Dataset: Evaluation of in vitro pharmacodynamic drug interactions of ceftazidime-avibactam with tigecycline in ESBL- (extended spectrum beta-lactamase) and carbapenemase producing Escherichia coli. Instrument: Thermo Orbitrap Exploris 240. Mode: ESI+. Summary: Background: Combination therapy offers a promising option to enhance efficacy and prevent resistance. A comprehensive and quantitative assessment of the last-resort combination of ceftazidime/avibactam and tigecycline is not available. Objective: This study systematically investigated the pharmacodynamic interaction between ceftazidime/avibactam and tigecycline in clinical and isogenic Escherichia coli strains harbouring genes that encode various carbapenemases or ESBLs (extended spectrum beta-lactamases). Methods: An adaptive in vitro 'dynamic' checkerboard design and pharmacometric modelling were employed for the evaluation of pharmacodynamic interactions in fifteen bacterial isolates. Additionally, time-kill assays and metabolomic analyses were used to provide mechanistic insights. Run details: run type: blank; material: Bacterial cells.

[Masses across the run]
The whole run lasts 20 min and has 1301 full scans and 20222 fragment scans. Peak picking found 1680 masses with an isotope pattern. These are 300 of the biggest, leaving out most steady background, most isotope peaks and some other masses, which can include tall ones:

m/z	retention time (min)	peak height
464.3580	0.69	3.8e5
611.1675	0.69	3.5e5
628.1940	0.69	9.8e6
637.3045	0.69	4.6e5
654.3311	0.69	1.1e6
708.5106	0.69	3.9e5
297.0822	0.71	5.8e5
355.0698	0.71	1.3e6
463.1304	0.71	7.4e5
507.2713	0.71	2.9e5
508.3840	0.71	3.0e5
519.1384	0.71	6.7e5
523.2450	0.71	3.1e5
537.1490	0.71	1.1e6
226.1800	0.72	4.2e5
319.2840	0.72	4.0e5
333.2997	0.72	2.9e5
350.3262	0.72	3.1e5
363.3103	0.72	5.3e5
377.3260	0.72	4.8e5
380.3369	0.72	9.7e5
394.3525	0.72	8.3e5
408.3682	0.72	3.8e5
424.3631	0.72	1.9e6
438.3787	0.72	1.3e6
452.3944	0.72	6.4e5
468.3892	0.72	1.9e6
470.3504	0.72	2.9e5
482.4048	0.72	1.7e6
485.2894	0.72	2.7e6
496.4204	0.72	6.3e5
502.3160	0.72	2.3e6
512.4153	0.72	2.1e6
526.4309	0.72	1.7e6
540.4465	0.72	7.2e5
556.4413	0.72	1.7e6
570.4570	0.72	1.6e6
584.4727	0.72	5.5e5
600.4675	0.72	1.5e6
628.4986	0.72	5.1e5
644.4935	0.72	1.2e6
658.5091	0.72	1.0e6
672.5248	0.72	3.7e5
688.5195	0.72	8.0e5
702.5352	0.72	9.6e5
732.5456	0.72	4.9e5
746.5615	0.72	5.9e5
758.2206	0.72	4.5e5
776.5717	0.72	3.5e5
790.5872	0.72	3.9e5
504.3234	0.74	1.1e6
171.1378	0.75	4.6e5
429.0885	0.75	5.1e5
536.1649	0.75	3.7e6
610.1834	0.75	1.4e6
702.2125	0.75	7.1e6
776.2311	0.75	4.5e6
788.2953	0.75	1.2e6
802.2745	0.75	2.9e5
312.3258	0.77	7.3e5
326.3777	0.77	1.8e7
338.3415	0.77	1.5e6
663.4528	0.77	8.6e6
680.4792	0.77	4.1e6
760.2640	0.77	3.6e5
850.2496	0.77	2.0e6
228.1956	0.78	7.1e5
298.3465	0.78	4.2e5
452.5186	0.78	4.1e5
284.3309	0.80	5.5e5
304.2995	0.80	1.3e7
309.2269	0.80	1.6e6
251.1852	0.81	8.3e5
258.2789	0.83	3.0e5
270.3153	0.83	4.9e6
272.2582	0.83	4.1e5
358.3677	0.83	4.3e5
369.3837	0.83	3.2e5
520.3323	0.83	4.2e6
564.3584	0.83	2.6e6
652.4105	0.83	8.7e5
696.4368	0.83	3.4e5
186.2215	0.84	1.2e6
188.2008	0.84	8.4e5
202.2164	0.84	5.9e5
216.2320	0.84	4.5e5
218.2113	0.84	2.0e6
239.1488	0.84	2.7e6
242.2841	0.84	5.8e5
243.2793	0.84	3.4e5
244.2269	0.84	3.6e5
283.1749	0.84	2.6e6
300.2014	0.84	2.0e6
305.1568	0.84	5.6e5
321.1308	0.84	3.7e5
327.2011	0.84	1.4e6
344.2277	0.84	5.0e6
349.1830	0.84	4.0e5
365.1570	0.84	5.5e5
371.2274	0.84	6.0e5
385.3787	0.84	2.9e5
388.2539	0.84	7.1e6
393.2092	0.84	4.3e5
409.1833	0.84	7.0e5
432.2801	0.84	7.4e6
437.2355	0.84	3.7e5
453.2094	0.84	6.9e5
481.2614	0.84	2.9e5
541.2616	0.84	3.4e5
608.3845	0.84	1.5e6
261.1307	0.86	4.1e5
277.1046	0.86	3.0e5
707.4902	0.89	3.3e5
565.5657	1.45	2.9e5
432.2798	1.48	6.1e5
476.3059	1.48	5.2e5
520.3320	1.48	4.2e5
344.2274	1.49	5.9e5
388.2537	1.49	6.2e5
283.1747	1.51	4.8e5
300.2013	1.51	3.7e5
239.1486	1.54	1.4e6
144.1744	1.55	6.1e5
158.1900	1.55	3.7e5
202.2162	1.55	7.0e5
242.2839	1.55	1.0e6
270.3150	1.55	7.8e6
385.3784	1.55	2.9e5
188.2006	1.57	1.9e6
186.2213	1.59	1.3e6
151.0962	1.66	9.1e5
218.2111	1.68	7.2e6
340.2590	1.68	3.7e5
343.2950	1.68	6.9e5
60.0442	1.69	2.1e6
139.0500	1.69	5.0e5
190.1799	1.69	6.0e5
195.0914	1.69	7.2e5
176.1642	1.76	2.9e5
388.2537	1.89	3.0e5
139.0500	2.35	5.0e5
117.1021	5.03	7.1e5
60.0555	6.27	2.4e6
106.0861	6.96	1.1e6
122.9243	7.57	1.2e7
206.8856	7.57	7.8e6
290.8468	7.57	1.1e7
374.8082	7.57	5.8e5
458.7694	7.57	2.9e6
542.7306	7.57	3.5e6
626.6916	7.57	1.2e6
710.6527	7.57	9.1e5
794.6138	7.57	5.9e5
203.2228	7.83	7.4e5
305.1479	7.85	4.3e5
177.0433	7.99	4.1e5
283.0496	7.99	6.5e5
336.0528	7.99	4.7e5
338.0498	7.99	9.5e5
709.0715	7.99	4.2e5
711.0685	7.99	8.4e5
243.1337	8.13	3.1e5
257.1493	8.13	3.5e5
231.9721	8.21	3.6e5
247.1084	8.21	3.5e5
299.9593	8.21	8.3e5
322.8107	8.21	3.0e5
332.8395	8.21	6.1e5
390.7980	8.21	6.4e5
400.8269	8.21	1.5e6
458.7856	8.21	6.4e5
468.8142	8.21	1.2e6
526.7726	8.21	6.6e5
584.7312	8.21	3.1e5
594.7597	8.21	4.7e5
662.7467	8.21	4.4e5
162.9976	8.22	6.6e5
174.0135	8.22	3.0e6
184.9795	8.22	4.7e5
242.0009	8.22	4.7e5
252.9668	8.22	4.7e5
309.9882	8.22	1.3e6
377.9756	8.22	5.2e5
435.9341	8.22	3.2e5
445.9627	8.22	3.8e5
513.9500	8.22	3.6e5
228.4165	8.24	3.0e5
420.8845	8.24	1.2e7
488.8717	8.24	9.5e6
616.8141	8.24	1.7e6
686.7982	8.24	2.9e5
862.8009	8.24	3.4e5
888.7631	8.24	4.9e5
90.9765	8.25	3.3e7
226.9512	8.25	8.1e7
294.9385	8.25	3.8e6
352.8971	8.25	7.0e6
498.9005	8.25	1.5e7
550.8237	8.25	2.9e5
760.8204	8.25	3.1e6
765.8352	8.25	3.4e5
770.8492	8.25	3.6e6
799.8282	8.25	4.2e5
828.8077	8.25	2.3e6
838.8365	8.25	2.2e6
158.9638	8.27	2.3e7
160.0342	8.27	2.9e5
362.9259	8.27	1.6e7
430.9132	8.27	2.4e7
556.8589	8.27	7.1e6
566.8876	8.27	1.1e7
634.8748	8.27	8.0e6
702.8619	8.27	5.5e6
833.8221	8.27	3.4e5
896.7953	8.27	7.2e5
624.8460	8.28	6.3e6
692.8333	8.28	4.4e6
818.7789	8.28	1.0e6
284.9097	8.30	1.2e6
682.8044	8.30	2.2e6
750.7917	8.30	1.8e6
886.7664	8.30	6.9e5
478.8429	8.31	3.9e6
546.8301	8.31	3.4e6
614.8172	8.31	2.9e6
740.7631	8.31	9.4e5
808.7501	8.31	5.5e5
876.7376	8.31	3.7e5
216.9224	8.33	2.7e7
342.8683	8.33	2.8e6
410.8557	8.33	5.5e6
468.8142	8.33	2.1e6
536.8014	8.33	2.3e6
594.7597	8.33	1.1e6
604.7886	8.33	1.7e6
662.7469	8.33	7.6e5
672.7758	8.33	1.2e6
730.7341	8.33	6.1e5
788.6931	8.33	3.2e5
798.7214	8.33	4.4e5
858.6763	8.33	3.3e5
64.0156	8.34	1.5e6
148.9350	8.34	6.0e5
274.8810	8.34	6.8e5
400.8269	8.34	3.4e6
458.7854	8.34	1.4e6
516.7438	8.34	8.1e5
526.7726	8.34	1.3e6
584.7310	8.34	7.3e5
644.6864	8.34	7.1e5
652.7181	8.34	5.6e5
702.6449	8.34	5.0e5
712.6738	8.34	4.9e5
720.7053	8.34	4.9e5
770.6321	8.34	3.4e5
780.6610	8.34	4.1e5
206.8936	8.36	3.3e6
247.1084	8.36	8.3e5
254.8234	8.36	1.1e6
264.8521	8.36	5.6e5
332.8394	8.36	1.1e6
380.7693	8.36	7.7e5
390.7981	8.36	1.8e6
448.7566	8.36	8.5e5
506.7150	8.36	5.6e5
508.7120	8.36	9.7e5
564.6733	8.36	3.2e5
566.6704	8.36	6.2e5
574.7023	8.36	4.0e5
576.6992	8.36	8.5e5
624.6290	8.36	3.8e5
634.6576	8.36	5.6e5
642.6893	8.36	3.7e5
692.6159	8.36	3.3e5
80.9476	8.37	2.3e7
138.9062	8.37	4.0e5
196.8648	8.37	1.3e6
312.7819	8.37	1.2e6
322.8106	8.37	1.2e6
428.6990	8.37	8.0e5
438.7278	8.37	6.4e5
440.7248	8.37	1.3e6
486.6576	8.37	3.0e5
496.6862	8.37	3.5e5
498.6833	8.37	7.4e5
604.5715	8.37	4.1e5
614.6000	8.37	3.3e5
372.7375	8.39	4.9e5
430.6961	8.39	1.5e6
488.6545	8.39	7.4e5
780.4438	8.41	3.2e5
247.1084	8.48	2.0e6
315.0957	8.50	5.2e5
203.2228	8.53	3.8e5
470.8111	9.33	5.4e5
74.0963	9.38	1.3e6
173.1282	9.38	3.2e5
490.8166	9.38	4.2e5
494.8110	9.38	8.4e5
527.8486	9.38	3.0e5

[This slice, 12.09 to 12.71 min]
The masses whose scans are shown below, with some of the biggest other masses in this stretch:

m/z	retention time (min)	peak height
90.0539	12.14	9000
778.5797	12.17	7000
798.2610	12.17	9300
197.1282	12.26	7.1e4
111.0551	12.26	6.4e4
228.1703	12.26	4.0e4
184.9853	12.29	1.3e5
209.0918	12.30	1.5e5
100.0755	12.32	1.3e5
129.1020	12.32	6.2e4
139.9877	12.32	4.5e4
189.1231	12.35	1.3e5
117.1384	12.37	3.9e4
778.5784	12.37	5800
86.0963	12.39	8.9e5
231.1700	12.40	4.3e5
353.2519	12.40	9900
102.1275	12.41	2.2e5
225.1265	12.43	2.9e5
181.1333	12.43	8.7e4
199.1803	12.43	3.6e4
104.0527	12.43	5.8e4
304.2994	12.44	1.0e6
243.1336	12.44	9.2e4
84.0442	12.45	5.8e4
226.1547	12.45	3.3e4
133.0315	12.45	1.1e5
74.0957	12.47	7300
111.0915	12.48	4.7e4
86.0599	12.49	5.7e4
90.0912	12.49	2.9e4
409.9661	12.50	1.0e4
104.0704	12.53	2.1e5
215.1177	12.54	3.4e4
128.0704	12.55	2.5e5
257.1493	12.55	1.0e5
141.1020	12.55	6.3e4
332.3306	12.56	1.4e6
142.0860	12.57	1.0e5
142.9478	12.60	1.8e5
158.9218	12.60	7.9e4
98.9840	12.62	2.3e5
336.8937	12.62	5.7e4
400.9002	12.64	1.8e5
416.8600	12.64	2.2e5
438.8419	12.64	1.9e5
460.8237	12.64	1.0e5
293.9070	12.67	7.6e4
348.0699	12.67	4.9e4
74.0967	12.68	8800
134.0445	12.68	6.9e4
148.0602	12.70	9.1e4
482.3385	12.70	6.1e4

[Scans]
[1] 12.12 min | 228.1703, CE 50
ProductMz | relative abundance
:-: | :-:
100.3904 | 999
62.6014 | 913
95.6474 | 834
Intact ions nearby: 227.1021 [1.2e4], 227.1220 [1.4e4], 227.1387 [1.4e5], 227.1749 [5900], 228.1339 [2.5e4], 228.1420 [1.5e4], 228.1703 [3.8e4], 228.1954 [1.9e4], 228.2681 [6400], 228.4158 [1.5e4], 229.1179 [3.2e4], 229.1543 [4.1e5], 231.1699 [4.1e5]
The ion is C11H22N3O2+. A better scan would help confirm this. The spectrum may be mixed.

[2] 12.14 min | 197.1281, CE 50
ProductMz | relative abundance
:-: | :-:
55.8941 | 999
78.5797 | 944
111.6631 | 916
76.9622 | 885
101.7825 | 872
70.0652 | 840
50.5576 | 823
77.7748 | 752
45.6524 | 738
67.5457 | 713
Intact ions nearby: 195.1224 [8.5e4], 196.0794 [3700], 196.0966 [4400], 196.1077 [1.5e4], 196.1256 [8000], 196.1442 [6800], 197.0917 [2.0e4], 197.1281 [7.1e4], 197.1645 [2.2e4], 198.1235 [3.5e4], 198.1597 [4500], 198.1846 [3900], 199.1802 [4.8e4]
The ion is C10H17N2O2+. A better scan would help confirm this. Some main peaks are unassigned, so the spectrum may be mixed.

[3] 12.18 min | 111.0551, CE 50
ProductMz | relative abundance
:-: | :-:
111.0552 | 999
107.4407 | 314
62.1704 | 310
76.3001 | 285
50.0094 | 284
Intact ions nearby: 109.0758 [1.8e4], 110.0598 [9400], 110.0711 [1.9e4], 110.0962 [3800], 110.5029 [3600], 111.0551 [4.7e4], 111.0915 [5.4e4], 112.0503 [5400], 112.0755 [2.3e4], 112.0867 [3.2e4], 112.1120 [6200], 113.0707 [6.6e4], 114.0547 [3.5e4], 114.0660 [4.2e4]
Best ion formula, uncertain: C5H7N2O+. A better scan would help confirm this. The spectrum may be mixed.

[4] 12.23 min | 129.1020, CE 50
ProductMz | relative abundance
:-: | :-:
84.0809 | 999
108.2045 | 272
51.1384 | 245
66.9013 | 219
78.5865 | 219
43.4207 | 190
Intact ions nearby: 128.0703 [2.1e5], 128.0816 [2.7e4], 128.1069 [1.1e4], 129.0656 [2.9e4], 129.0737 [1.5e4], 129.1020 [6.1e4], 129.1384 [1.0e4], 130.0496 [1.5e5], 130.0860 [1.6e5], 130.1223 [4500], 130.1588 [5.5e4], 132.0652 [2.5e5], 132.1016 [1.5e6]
The ion is C6H13N2O+. A better scan would help confirm this. Some main peaks are unassigned, so the spectrum may be mixed.

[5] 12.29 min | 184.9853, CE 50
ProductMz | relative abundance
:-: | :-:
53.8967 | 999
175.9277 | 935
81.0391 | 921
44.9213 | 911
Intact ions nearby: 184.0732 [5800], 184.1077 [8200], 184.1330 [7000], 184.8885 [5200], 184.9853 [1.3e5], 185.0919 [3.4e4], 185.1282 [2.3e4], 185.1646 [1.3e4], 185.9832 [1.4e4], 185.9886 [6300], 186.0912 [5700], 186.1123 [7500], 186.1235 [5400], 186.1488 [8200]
Likely inorganic or metal-containing ion. Confidence 0.65.

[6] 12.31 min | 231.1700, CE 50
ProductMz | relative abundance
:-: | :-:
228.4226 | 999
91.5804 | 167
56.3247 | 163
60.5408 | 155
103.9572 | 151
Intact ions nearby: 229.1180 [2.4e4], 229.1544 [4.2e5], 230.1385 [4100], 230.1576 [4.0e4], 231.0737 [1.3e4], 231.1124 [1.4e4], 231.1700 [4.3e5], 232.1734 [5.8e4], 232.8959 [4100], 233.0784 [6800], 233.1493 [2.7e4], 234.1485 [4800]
The ion is C11H23N2O3+. A better scan would help confirm this. Some main peaks are unassigned, so the spectrum may be mixed.

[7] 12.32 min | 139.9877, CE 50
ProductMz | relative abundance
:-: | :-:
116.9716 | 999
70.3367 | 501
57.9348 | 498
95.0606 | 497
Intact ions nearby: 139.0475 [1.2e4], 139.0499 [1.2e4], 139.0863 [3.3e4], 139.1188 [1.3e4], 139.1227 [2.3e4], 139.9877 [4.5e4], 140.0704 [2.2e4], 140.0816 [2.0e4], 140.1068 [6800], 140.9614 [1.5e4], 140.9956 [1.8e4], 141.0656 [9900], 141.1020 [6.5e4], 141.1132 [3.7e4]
Likely inorganic or metal-containing ion. Confidence 0.80. The spectrum may be mixed.

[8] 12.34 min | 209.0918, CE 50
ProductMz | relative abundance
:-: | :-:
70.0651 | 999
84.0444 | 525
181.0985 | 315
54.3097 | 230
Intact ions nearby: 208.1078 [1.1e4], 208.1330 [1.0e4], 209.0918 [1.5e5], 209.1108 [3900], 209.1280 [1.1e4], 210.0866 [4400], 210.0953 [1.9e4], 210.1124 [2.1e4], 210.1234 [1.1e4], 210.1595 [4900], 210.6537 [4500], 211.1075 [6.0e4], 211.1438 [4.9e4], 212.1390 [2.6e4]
The ion is C10H13N2O3+. Confidence 1.00.
Candidates, with the chance of each: 1,7-diazatricyclo[7.3.0.03,7]dodecane-2,6,8-trione, O=C1C2CCC(=O)N2C(=O)C2CCCN12 as [M+H]+: 21%; Cyclo(Pro-Glu), O=C(O)CCC1NC(=O)C2CCCN2C1=O as [M+H-H2O]+: 10%; PyroGlu-Pro, O=C1CCC(C(=O)N2CCCC2C(=O)O)N1 as [M+H-H2O]+: 6%; none of these: 63%
Peak assignments: 70.0651 = C4H8N+; 84.0444 = C4H6NO+

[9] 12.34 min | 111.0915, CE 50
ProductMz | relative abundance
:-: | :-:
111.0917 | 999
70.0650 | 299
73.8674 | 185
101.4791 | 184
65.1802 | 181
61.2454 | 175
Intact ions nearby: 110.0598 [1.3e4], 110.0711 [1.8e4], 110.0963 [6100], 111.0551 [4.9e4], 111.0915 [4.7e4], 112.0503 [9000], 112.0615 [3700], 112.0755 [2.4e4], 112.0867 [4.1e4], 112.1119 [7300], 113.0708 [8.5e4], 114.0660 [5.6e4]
The ion is C6H11N2+. A better scan would help confirm this. The spectrum may be mixed.

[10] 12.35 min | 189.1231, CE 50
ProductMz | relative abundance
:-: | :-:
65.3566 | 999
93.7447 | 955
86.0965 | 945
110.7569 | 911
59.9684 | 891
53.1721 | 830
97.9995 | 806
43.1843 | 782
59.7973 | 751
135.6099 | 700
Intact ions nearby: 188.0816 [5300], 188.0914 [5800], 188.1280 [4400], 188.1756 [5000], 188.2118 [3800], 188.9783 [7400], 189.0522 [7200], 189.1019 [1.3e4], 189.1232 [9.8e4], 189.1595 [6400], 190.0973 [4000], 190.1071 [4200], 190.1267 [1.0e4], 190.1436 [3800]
Best ion formula, uncertain: C8H17N2O3+. Some main peaks are unassigned, so the spectrum may be mixed.

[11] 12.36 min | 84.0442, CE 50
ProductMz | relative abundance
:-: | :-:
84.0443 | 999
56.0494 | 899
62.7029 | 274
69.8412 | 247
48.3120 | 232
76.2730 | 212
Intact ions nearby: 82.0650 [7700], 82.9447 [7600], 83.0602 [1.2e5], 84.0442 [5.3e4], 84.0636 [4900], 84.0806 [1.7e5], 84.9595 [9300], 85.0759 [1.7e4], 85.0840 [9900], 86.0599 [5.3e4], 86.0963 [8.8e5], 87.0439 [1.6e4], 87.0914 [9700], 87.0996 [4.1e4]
The ion is C4H6NO+. A better scan would help confirm this. The spectrum may be mixed.

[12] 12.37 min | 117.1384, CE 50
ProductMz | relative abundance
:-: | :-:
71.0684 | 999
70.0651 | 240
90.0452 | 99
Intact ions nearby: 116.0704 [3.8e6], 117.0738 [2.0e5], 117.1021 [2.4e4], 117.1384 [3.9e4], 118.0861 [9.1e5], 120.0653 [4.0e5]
Best ion formula, uncertain: C6H17N2+. Some main peaks are unassigned, so the spectrum may be mixed. The spectrum may be mixed.

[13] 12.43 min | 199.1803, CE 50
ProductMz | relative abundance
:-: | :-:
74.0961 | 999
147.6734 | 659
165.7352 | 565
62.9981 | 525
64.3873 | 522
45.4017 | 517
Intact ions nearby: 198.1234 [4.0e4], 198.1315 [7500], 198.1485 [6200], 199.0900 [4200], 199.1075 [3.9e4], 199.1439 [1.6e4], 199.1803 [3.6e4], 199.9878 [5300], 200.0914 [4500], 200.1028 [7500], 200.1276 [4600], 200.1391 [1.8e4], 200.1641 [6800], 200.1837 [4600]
Best ion formula, uncertain: C11H23N2O+. Possibly formed in the source. Some main peaks are unassigned, so the spectrum may be mixed. The spectrum may be mixed.

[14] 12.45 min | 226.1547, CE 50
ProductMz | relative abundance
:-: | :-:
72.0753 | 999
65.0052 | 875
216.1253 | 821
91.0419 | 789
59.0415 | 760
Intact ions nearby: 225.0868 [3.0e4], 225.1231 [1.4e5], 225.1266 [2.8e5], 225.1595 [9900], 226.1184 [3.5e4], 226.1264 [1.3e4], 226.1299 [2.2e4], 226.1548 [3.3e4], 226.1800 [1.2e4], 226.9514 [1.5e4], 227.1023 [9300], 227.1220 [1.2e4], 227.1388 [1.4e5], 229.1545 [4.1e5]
The ion is C11H20N3O2+. A better scan would help confirm this. Some main peaks are unassigned, so the spectrum may be mixed. The spectrum may be mixed.

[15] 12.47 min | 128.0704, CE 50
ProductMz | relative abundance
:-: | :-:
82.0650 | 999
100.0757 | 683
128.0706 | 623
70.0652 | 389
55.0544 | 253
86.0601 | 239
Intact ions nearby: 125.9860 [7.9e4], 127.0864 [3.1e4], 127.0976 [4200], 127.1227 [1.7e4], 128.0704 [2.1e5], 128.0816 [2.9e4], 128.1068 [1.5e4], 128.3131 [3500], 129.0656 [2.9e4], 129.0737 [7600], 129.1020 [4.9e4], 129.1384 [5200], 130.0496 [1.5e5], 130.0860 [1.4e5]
C6H10NO2+; most likely C6H9NO2 as [M+H]+. No structure assigned. Confidence 0.75.
Peak assignments: 55.0544 = C4H7+ (C2H3NO2 lost); 70.0652 = C4H8N+ (C2H2O2 lost); 82.0650 = C5H8N+ (CH2O2 lost); 86.0601 = C4H8NO+ (C2H2O lost); 100.0757 = C5H10NO+ (CO lost); 128.0706 = precursor

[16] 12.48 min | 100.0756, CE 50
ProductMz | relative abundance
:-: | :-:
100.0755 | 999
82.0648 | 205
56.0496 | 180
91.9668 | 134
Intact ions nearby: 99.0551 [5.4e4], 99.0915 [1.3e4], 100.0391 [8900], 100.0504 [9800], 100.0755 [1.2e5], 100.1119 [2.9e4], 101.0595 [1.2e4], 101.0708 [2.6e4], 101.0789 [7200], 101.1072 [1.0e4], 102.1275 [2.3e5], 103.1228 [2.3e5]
The ion is C5H10NO+. Confidence 0.99.
Peak assignments: 56.0496 = C3H6N+ (C2H4O lost); 82.0648 = C5H8N+ (H2O lost); 100.0755 = precursor

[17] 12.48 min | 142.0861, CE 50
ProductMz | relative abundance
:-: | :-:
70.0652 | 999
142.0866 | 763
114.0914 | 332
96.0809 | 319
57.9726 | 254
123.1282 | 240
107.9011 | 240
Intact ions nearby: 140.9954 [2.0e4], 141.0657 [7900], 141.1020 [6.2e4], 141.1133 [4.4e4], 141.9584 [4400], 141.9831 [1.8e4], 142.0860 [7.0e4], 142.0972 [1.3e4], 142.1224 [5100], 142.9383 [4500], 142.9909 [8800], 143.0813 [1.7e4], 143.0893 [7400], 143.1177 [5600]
The ion is C7H12NO2+. Confidence 1.00.
Candidates for C7H11NO2 [M+H]+, with the chance of each: CC1OC(=O)C2CCCN12: 13%; none of these: 87%
Peak assignments: 70.0652 = C4H8N+ (C3H4O2 lost); 96.0809 = C6H10N+ (CH2O2 lost); 114.0914 = C6H12NO+ (CO lost); 142.0866 = precursor

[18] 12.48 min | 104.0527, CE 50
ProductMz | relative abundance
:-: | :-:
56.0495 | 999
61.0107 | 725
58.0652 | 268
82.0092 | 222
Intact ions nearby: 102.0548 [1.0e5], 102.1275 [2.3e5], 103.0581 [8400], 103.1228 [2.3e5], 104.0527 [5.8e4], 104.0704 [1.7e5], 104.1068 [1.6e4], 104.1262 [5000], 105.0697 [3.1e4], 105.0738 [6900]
The ion is C4H10NS+. Possibly formed in the source. Confidence 1.00.
Peak assignments: 56.0495 = C3H6N+ (CH4S lost); 58.0652 = C3H8N+ (CH2S lost); 61.0107 = C2H5S+ (C2H5N lost)

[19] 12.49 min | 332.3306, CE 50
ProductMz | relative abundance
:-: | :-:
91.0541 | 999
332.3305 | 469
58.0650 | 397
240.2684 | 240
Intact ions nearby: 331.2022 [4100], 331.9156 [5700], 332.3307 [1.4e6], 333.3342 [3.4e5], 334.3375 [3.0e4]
The ion is C23H42N+. Confidence 1.00. Likely class: Benzene and substituted derivatives.
Peak assignments: 58.0650 = C3H8N+; 91.0541 = C7H7+; 240.2684 = C16H34N+ (C7H8 lost); 332.3305 = precursor

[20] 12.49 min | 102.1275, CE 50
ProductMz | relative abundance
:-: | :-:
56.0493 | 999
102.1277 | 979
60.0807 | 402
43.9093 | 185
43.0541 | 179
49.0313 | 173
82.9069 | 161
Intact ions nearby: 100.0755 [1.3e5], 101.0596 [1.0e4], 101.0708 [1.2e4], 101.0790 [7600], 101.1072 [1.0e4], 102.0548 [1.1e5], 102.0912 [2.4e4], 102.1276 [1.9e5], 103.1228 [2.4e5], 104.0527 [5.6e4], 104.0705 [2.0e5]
C6H16N+; most likely C6H15N as [M+H]+. No structure assigned.

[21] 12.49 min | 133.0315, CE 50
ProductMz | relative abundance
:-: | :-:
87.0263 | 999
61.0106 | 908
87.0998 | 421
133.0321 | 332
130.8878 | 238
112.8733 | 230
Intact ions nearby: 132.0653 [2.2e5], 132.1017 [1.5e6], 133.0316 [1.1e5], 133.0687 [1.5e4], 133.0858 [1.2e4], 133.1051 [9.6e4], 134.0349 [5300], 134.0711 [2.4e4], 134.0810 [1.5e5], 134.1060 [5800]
The ion is C5H9O2S+. Confidence 0.99.
Peak assignments: 61.0106 = C2H5S+ (C3H4O2 lost); 87.0263 = C4H7S+ (CH2O2 lost); 133.0321 = precursor

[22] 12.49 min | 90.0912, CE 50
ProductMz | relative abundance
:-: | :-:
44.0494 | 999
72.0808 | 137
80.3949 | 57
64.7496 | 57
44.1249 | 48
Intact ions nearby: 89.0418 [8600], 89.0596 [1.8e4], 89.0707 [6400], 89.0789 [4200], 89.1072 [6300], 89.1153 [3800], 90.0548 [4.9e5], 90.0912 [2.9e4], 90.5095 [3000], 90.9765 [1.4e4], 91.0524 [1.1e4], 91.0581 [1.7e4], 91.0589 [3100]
C4H12NO+; most likely C4H11NO as [M+H]+. No structure assigned. Confidence 0.99. Likely class: Organonitrogen compounds. The spectrum may be mixed.
Candidates for C4H11NO [M+H]+, with the chance of each: Dimethylethanolamine, CN(C)CCO: 38%; 2-(ethylamino)ethanol, CCNCCO: 12%; 3-(methylamino)propan-1-ol, CNCCCO: 4%; none of these: 46%
Peak assignments: 44.0494 = C2H6N+ (C2H6O lost); 72.0808 = C4H10N+ (H2O lost)

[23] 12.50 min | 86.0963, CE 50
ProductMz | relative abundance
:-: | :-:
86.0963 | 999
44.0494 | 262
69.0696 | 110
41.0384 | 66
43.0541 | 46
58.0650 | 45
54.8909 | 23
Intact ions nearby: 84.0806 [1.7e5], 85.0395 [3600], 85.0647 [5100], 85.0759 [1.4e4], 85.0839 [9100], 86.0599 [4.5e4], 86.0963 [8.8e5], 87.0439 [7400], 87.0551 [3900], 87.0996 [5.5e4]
The ion is C5H12N+. Possibly formed in the source. Confidence 1.00.
Peak assignments: 41.0384 = C3H5+ (C2H7N lost); 43.0541 = C3H7+ (C2H5N lost); 44.0494 = C2H6N+ (C3H6 lost); 58.0650 = C3H8N+ (C2H4 lost); 69.0696 = C5H9+ (NH3 lost); 86.0963 = precursor

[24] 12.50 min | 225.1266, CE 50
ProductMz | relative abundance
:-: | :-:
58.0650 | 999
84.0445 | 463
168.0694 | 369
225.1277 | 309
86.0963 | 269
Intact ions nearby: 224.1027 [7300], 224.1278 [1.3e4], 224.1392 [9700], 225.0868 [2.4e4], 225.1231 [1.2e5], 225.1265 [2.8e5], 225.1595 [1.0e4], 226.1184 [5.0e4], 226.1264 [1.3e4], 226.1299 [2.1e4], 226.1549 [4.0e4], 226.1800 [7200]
The ion is C8H21N2O3S+. Confidence 1.00.
Peak assignments: 58.0650 = C3H8N+; 84.0445 = C4H6NO+; 86.0963 = C5H12N+; 168.0694 = C5H14NO3S+ (C3H7N lost); 225.1277 = precursor

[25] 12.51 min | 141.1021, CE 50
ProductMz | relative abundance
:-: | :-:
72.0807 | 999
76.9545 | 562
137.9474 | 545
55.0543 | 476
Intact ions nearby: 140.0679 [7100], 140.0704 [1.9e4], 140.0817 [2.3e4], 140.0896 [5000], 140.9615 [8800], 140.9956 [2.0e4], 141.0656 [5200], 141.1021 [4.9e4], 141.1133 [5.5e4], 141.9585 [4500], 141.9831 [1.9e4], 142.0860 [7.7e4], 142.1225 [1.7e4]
The ion is C7H13N2O+. Confidence 0.98.
Peak assignments: 55.0543 = C4H7+ (C3H6N2O lost); 72.0807 = C4H10N+ (C3H3NO lost)

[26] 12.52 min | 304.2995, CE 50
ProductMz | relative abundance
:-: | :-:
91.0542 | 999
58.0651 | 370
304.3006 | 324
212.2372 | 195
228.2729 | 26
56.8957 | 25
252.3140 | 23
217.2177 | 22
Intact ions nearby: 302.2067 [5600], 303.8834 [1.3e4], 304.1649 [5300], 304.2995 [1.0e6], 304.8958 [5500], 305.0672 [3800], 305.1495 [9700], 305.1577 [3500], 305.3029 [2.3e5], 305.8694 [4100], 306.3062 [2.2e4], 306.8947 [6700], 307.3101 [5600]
The ion is C21H38N+. Confidence 1.00. Likely class: Benzene and substituted derivatives.
Peak assignments: 58.0651 = C3H8N+; 91.0542 = C7H7+; 212.2372 = C14H30N+ (C7H8 lost); 304.3006 = precursor

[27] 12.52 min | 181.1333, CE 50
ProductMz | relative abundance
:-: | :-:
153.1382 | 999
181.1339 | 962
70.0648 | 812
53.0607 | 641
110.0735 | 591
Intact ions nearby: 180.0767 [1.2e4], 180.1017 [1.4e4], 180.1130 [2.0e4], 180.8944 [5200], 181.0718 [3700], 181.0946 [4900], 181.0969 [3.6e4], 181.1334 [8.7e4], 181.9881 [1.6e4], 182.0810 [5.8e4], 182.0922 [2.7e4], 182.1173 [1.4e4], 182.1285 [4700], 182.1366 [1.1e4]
The ion is C10H17N2O+. Confidence 0.94.
Candidates for C10H16N2O [M+H]+, with the chance of each: Smipine, O=CN1CCCCC1C1=NCCC1: 26%; 2-(3,4-dihydro-2H-pyrrol-4-yl)piperidine-1-carbaldehyde, O=CN1CCCCC1C1C=NCC1: 12%; none of these: 62%
Peak assignments: 70.0648 = C4H8N+; 153.1382 = C9H17N2+ (CO lost); 181.1339 = precursor

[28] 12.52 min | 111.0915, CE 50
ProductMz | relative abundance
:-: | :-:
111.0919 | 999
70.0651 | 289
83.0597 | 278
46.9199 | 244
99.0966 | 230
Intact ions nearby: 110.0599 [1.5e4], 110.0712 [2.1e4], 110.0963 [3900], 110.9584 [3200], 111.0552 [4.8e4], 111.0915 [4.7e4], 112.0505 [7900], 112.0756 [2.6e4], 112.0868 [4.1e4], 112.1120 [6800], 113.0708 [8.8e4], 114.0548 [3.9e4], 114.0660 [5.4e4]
The ion is C6H11N2+. Confidence 1.00.
Peak assignments: 70.0651 = C4H8N+ (C2H3N lost); 83.0597 = C4H7N2+ (C2H4 lost); 111.0919 = precursor

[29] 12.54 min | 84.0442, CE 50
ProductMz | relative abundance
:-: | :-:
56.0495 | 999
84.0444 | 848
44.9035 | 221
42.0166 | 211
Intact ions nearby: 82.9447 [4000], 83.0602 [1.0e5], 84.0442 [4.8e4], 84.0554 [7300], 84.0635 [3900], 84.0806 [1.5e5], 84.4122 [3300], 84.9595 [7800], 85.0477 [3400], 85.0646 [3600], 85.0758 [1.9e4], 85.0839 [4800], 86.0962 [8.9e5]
The ion is C4H6NO+. Confidence 0.95.
Peak assignments: 56.0495 = C3H6N+ (CO lost); 84.0444 = precursor

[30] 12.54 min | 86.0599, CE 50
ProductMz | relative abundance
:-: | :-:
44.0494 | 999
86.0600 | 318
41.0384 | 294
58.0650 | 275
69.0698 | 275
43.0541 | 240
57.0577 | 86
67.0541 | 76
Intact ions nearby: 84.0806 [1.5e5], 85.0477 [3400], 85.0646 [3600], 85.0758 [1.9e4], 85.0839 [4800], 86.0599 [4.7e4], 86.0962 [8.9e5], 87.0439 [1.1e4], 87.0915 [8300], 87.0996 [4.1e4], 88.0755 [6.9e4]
C4H8NO+; most likely C4H7NO as [M+H]+. No structure assigned. Confidence 0.89. The spectrum may be mixed.
Candidates for C4H7NO [M+H]+, with the chance of each: pyrrolidin-3-one, O=C1CCNC1: 10%; 2-methylazetidin-3-one, CC1NCC1=O: 3%; none of these: 87%
Peak assignments: 41.0384 = C3H5+ (CH3NO lost); 43.0541 = C3H7+ (HNCO lost); 44.0494 = C2H6N+ (C2H2O lost); 58.0650 = C3H8N+ (CO lost); 86.0600 = precursor

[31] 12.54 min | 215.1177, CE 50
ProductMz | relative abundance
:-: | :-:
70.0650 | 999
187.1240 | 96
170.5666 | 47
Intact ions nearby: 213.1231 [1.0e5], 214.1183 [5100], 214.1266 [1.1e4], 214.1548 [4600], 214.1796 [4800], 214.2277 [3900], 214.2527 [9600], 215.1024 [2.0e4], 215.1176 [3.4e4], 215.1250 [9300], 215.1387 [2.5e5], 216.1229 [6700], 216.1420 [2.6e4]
The ion is C13H15N2O+. Confidence 0.95. The spectrum may be mixed.
Peak assignments: 70.0650 = C4H8N+; 187.1240 = C12H15N2+ (CO lost)

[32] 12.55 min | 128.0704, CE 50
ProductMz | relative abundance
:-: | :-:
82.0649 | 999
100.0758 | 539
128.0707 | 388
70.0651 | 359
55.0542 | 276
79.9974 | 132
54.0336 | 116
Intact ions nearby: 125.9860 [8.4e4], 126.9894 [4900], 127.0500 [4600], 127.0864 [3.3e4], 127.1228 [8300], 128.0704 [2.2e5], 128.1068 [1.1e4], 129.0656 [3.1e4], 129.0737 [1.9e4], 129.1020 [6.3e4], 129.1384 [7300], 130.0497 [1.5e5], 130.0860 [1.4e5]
The ion is C6H10NO2+. Confidence 1.00.
Peak assignments: 54.0336 = C3H4N+ (C3H6O2 lost); 55.0542 = C4H7+ (C2H3NO2 lost); 70.0651 = C4H8N+ (C2H2O2 lost); 82.0649 = C5H8N+ (CH2O2 lost); 100.0758 = C5H10NO+ (CO lost); 128.0707 = precursor

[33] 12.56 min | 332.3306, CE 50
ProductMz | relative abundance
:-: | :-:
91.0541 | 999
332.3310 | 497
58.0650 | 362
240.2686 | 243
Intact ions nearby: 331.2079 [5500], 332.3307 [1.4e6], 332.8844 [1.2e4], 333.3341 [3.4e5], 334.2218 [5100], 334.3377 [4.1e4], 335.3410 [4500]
[M]+ of C23H42N: Benzyl-dimethyl-tetradecylammonium, CCCCCCCCCCCCCC[N+](C)(C)Cc1ccccc1, or an isomer much like it. Confidence 0.97.
Peak assignments: 58.0650 = C3H8N+; 91.0541 = C7H7+; 240.2686 = C16H34N+ (C7H8 lost); 332.3310 = precursor

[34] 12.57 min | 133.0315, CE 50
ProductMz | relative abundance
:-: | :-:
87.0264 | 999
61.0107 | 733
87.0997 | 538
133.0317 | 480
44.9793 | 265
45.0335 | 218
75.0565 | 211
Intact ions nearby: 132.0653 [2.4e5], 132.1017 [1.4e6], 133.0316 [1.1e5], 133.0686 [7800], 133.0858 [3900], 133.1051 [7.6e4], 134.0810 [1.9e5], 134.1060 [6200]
The ion is C5H9O2S+. Confidence 1.00.
Candidates for C5H8O2S [M+H]+, with the chance of each: 3-methylsulfanyloxolan-2-one, CSC1CCOC1=O: 18%; none of these: 82%
Peak assignments: 44.9793 = CHS+ (C4H8O2 lost); 45.0335 = C2H5O+ (C3H4OS lost); 61.0107 = C2H5S+ (C3H4O2 lost); 87.0264 = C4H7S+ (CH2O2 lost); 133.0317 = precursor

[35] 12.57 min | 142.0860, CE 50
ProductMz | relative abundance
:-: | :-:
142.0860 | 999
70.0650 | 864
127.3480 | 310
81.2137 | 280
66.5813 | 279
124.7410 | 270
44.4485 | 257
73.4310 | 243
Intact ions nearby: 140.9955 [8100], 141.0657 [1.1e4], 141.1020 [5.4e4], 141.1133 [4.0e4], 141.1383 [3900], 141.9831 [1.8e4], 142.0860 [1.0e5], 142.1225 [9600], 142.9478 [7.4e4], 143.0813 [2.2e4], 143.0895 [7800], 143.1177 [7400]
The ion is C7H12NO2+. A better scan would help confirm this.

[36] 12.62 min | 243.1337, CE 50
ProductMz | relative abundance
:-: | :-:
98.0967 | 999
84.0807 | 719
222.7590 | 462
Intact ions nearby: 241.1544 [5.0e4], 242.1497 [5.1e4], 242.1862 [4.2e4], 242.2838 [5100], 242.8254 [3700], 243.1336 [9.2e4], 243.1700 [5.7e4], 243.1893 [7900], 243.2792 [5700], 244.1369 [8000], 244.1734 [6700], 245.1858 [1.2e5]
Best ion formula, uncertain: C11H19N2O4+. Confidence 0.83.
Peak assignments: 84.0807 = C5H10N+; 98.0967 = C6H12N+

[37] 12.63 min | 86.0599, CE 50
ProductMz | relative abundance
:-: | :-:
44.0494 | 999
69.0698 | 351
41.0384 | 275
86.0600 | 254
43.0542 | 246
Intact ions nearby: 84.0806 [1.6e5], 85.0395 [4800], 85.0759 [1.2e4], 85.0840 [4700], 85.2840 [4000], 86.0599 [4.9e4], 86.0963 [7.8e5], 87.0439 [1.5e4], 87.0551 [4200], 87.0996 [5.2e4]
C4H8NO+; most likely C4H7NO as [M+H]+. No structure assigned. Confidence 0.88. The spectrum may be mixed.
Candidates for C4H7NO [M+H]+, with the chance of each: pyrrolidin-3-one, O=C1CCNC1: 10%; 2-methylazetidin-3-one, CC1NCC1=O: 3%; none of these: 87%
Peak assignments: 41.0384 = C3H5+ (CH3NO lost); 43.0542 = C3H7+ (HNCO lost); 44.0494 = C2H6N+ (C2H2O lost); 86.0600 = precursor

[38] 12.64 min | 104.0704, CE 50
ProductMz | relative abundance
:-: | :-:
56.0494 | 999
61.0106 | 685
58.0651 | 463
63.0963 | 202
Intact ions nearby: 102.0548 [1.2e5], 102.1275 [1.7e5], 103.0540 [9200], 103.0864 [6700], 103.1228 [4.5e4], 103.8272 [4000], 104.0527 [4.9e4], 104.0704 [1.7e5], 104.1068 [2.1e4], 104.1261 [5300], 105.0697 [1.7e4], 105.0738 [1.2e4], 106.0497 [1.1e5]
C4H10NO2+; most likely C4H9NO2 as [M+H]+. No structure assigned. Confidence 0.84.
Candidates for C4H9NO2 [M+H]+, with the chance of each: (3-aminooxetan-3-yl)methanol, NC1(CO)COC1: 11%; none of these: 89%
Peak assignments: 56.0494 = C3H6N+ (CH4O2 lost); 58.0651 = C3H8N+ (CH2O2 lost)

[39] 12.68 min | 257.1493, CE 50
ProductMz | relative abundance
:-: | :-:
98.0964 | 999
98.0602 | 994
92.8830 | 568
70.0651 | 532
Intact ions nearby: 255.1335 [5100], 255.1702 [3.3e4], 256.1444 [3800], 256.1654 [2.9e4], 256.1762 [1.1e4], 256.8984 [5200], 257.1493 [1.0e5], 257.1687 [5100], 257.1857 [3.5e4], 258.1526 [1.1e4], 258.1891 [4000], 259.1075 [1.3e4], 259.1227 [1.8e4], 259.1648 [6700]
Best ion formula, uncertain: C12H21N2O4+. Confidence 0.51.
Peak assignments: 70.0651 = C4H8N+; 98.0602 = C5H8NO+; 98.0964 = C6H12N+

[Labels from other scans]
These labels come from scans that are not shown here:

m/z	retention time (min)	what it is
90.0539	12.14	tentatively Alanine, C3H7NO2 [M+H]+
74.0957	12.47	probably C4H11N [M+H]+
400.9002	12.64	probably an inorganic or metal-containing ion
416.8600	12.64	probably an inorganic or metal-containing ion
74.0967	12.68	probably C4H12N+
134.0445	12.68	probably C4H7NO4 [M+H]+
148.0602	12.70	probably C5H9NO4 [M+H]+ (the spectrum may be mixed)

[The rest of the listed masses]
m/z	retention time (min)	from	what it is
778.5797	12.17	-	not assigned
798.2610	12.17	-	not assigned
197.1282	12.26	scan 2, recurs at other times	probably C10H17N2O2+ (the spectrum may be mixed) (perhaps background, or a peak's tail)
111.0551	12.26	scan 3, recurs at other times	tentatively C5H7N2O+ (the spectrum may be mixed) (perhaps background, or a peak's tail)
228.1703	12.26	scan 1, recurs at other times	probably C11H22N3O2+ (the spectrum may be mixed) (perhaps background, or a peak's tail)
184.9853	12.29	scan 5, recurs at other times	probably an inorganic or metal-containing ion (perhaps background, or a peak's tail)
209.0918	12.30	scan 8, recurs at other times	C10H13N2O3+ (perhaps background, or a peak's tail)
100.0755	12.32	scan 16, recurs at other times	C5H10NO+ (perhaps background, or a peak's tail)
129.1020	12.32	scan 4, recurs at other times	probably C6H13N2O+ (the spectrum may be mixed) (perhaps background, or a peak's tail)
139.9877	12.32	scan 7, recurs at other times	probably an inorganic or metal-containing ion (perhaps background, or a peak's tail)
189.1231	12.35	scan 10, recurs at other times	tentatively C8H17N2O3+ (the spectrum may be mixed) (perhaps background, or a peak's tail)
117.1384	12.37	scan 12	tentatively C6H17N2+ (the spectrum may be mixed)
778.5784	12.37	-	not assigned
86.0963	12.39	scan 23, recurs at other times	C5H12N+ (perhaps background, or a peak's tail)
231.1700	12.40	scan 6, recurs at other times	probably C11H23N2O3+ (the spectrum may be mixed) (perhaps background, or a peak's tail)
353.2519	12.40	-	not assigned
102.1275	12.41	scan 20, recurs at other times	probably C6H15N [M+H]+ (perhaps background, or a peak's tail)
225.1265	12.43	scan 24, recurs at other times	C8H21N2O3S+ (perhaps background, or a peak's tail)
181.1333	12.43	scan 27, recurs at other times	C10H17N2O+ (perhaps background, or a peak's tail)
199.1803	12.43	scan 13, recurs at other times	tentatively C11H23N2O+ (the spectrum may be mixed) (perhaps background, or a peak's tail)
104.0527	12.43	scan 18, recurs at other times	C4H10NS+ (perhaps background, or a peak's tail)
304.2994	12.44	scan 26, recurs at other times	C21H38N+ (perhaps background, or a peak's tail)
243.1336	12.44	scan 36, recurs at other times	tentatively C11H19N2O4+ (perhaps background, or a peak's tail)
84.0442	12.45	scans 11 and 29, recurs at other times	probably C4H6NO+ (the spectrum may be mixed) (perhaps background, or a peak's tail)
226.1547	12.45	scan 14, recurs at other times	probably C11H20N3O2+ (the spectrum may be mixed) (perhaps background, or a peak's tail)
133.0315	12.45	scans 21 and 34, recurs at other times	C5H9O2S+ (perhaps background, or a peak's tail)
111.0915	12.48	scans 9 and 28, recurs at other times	probably C6H11N2+ (the spectrum may be mixed) (perhaps background, or a peak's tail)
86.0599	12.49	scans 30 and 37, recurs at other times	probably C4H7NO [M+H]+ (the spectrum may be mixed) (perhaps background, or a peak's tail)
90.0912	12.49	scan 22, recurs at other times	probably C4H11NO [M+H]+ (the spectrum may be mixed) (perhaps background, or a peak's tail)
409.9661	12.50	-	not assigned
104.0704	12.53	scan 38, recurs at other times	probably C4H9NO2 [M+H]+ (perhaps background, or a peak's tail)
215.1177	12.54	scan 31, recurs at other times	C13H15N2O+ (the spectrum may be mixed) (perhaps background, or a peak's tail)
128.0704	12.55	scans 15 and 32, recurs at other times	probably C6H9NO2 [M+H]+ (perhaps background, or a peak's tail)
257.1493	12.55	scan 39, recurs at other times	tentatively C12H21N2O4+ (perhaps background, or a peak's tail)
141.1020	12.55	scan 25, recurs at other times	C7H13N2O+ (perhaps background, or a peak's tail)
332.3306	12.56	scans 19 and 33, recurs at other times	Benzyl-dimethyl-tetradecylammonium or an isomer, C23H42N [M]+, usually a lab contaminant (perhaps background, or a peak's tail)
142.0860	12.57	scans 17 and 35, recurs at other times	C7H12NO2+ (perhaps background, or a peak's tail)
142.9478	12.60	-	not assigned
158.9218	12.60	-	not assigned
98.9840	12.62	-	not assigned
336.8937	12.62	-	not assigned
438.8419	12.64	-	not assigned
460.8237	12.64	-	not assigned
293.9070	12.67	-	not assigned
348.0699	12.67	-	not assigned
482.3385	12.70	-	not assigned